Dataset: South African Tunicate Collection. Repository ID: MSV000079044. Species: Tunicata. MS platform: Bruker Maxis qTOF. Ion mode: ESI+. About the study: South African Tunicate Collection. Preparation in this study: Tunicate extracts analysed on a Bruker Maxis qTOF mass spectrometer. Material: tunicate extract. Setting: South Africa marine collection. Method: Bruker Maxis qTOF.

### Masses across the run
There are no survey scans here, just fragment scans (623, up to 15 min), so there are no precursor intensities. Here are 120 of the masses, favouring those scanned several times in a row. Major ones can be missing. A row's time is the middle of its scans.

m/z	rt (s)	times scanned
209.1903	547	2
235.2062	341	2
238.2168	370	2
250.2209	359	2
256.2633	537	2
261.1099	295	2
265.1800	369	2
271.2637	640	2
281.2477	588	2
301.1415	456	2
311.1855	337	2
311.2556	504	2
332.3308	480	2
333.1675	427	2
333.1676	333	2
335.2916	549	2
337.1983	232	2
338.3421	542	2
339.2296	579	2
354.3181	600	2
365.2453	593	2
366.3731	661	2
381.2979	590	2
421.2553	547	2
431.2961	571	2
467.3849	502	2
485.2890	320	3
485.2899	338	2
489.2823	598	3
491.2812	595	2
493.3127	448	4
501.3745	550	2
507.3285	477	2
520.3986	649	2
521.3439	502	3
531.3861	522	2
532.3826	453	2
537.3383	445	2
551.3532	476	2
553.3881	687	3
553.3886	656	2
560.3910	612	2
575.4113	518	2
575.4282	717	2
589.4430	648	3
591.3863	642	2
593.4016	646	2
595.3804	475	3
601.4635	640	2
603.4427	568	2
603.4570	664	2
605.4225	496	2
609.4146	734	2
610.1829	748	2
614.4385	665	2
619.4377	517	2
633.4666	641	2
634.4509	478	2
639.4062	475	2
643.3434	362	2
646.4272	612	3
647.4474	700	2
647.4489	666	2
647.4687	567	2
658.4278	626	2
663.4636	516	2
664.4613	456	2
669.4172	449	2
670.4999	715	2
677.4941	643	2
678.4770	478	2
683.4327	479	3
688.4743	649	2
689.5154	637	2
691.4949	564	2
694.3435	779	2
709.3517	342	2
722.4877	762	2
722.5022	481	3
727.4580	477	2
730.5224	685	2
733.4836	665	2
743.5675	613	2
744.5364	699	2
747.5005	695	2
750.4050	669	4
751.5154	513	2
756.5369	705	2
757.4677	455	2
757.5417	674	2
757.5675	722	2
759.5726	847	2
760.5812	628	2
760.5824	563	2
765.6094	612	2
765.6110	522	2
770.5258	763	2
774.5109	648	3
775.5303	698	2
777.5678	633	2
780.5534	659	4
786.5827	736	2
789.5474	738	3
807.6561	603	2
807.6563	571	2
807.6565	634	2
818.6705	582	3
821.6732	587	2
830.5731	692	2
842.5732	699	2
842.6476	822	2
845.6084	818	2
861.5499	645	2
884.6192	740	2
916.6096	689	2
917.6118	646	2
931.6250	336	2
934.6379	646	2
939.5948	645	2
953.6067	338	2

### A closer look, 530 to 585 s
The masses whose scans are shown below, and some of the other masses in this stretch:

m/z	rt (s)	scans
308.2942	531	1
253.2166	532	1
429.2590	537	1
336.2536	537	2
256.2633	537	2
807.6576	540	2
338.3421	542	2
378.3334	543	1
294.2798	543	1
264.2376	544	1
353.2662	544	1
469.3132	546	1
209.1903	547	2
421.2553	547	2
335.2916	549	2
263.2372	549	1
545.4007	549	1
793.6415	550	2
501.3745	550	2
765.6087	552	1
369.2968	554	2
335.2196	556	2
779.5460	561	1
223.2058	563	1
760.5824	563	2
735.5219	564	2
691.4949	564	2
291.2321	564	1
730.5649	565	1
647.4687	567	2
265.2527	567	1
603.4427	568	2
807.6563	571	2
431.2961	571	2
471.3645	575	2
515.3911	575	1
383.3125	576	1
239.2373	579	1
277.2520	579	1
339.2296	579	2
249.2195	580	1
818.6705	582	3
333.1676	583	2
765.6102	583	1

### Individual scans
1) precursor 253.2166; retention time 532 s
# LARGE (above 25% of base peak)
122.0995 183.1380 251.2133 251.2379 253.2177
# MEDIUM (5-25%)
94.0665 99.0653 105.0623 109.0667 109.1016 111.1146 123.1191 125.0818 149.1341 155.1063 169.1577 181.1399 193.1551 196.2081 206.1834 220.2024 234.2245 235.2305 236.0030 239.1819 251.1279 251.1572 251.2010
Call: Ion formula probably C16H29O2+.

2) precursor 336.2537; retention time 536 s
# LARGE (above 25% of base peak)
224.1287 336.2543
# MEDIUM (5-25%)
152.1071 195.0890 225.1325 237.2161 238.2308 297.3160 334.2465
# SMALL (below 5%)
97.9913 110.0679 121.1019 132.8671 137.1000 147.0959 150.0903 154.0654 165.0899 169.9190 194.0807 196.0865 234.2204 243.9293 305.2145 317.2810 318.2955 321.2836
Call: C20H34NO3+; most likely C20H33NO3 as [M+H]+. No structure assigned.
Fragment ions:
- 121.1019 C9H13+
- 152.1071 C9H14NO+
- 154.0654 C11H8N+
- 194.0807 C10H12NO3+
- 224.1287 C12H18NO3+
- 234.2204 C16H28N+
- 336.2543 C20H34NO3+ precursor

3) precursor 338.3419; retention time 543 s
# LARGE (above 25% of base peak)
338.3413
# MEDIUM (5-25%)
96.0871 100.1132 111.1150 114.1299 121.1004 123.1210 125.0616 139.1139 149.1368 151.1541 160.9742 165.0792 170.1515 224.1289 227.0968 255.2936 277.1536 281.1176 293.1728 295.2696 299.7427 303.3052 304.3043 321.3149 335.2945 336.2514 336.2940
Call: Ion formula probably C22H44NO+.

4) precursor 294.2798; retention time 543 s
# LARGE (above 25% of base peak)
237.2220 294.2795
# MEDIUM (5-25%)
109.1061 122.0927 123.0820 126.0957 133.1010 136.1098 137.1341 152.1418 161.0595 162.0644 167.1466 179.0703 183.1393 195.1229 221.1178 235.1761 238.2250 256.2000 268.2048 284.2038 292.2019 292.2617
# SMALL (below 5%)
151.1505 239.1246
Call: Ion formula probably C19H36NO+.
Fragment ions:
- 133.1010 C10H13+
- 237.2220 C16H29O+ (loss of C3H7N)
- 294.2795 C19H36NO+ precursor

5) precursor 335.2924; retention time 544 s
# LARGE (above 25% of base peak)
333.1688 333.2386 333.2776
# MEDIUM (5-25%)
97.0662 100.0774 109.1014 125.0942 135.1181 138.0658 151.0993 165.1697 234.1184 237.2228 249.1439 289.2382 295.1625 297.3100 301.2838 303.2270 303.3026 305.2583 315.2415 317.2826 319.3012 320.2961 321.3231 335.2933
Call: Neutral losses: H2O to 317.2826. Small ions: 135.1181 C10H15+, 109.1014 C8H13+, 97.0662 C6H9O+. No formula scored well. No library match.

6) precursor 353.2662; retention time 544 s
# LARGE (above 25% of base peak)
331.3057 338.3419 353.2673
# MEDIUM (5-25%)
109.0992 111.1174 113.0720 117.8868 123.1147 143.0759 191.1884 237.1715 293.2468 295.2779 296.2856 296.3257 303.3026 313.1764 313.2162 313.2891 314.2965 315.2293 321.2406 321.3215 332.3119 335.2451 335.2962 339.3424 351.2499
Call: Small ions: 113.0720 C5H9N2O+, 111.1174 C8H15+. No formula scored well. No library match.

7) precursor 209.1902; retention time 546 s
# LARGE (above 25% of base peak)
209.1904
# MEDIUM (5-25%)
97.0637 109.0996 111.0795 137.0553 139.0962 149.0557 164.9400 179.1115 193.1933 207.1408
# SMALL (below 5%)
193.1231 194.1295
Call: Ion formula probably C14H25O+.

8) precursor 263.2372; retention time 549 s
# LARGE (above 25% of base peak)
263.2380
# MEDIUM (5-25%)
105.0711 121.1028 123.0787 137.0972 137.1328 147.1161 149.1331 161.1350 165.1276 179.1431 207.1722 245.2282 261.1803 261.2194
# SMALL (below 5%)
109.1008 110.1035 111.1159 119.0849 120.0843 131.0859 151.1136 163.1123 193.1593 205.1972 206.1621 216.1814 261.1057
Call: C18H31O+; most likely C18H30O as [M+H]+. No structure assigned.

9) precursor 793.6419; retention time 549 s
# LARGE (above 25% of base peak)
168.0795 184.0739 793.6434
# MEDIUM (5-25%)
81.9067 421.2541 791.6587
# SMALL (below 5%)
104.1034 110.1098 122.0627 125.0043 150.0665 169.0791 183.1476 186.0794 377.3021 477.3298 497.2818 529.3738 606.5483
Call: Ion formula probably C43H90N2O8P+.
Fragment ions:
- 168.0795 C5H15NO3P+
- 184.0739 C5H15NO4P+
- 793.6434 C43H90N2O8P+ precursor

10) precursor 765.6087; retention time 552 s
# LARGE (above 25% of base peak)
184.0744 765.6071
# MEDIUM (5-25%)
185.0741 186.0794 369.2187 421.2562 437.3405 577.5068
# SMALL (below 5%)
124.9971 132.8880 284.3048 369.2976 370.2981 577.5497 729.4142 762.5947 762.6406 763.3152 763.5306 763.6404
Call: A weak lead: PC 33:0, C41H82NO8P, [M+NH4]+.
Fragment ions:
- 184.0744 C5H15NO4P+
- 369.2976 C22H41O4+
- 437.3405 C23H50O5P+
- 765.6071 C41H86N2O8P+ precursor

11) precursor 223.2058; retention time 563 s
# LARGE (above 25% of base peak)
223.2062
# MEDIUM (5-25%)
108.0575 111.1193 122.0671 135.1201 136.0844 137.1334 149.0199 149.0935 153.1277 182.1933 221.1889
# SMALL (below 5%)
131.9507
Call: C15H27O+; most likely C15H26O as [M+H]+. No structure assigned.

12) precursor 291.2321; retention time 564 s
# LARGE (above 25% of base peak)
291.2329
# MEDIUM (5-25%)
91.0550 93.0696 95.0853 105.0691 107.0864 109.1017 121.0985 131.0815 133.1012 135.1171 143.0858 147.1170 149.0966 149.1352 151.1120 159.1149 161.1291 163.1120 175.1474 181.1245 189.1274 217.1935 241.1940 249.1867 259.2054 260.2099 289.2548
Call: Ion formula C19H31O2+; adduct and structure open.
Fragment ions:
- 91.0550 C7H7+
- 93.0696 C7H9+
- 95.0853 C7H11+
- 105.0691 C8H9+
- 107.0864 C8H11+
- 109.1017 C8H13+
- 133.1012 C10H13+
- 135.1171 C10H15+
- 143.0858 C11H11+
- 147.1170 C11H15+
- 149.0966 C10H13O+
- 151.1120 C10H15O+
- 163.1120 C11H15O+
- 175.1474 C13H19+
- 189.1274 C13H17O+
- 241.1940 C18H25+
- 249.1867 C16H25O2+ (loss of C3H6)
- 259.2054 C18H27O+ (loss of CH4O)
- 291.2329 C19H31O2+ precursor

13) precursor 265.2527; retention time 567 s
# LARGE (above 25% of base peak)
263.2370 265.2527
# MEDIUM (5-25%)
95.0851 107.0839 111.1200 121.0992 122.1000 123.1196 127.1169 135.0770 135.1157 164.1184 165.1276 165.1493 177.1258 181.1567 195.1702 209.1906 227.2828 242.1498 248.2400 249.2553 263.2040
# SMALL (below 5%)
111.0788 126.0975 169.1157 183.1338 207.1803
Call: C18H33O+; most likely C18H32O as [M+H]+. No structure assigned.

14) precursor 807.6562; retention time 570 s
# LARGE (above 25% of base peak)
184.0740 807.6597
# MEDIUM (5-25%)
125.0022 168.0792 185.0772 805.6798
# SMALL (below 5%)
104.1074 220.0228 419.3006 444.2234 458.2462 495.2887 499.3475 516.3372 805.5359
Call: C44H92N2O8P+; most likely C44H88NO8P as [M+NH4]+. No structure assigned.
Fragment ions:
- 168.0792 C5H15NO3P+
- 184.0740 C5H15NO4P+
- 807.6597 C44H92N2O8P+ precursor

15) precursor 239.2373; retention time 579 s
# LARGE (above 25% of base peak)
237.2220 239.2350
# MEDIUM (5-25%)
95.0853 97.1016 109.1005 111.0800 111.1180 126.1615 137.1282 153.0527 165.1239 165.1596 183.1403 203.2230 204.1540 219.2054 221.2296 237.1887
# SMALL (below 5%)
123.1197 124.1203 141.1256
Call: Ion formula C16H31O+; adduct and structure open. This scan alone may not settle the call.

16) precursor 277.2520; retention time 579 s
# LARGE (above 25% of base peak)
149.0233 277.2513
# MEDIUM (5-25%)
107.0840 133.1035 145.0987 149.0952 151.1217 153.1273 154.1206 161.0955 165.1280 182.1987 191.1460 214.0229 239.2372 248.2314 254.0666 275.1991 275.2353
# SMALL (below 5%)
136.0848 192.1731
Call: Ion formula C19H33O+; adduct and structure open. This scan alone may not settle the call.

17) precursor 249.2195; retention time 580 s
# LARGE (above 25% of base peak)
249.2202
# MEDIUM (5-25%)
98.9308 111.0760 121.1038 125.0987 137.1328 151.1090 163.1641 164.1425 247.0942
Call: Ion formula probably C15H30NaO+. This ion alone may not settle the call.

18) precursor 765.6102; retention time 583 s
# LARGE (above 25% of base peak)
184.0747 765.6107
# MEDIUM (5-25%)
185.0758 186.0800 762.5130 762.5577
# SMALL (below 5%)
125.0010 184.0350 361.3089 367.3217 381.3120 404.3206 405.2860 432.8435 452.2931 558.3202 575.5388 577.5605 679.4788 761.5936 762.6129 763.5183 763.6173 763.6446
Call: A weak lead: PC 33:0, C41H82NO8P, [M+NH4]+.
Fragment ions:
- 125.0010 C2H6O4P+
- 577.5605 C38H73O3+
- 765.6107 C41H86N2O8P+ precursor

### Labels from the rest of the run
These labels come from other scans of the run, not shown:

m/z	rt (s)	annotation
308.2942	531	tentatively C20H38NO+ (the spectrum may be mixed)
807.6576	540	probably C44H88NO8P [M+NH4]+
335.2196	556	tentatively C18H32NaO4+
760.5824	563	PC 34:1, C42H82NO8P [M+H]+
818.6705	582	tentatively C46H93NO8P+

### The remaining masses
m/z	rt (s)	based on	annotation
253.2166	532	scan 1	tentatively C16H29O2+
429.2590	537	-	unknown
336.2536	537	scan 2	probably C20H33NO3 [M+H]+
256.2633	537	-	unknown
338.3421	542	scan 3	tentatively C22H44NO+
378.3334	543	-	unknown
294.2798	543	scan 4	tentatively C19H36NO+
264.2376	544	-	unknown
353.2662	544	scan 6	unknown
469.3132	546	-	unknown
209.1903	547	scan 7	tentatively C14H25O+
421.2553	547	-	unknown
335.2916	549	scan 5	unknown
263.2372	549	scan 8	probably C18H30O [M+H]+
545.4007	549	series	probably a PEG-type polymer or detergent, in a series with steps of C2H4O
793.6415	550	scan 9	tentatively C43H90N2O8P+
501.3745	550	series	probably a PEG-type polymer or detergent, in a series with steps of C2H4O
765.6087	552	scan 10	tentatively PC 33:0, C41H82NO8P [M+NH4]+
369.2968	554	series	probably a PEG-type polymer or detergent, in a series with steps of C2H4O
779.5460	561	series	probably a PEG-type polymer or detergent, in a series with steps of C2H4O
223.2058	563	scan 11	probably C15H26O [M+H]+
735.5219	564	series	probably a PEG-type polymer or detergent, in a series with steps of C2H4O
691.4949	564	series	probably a PEG-type polymer or detergent, in a series with steps of C2H4O
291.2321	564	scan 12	C19H31O2+
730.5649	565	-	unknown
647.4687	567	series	probably a PEG-type polymer or detergent, in a series with steps of C2H4O
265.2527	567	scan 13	probably C18H32O [M+H]+
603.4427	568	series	probably a PEG-type polymer or detergent, in a series with steps of C2H4O
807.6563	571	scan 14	probably C44H88NO8P [M+NH4]+
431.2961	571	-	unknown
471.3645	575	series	probably a PEG-type polymer or detergent, in a series with steps of C2H4O
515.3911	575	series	probably a PEG-type polymer or detergent, in a series with steps of C2H4O
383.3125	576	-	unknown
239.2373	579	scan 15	probably C16H31O+
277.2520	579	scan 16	probably C19H33O+
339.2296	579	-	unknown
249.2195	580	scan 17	tentatively C15H30NaO+
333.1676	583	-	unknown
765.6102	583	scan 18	tentatively PC 33:0, C41H82NO8P [M+NH4]+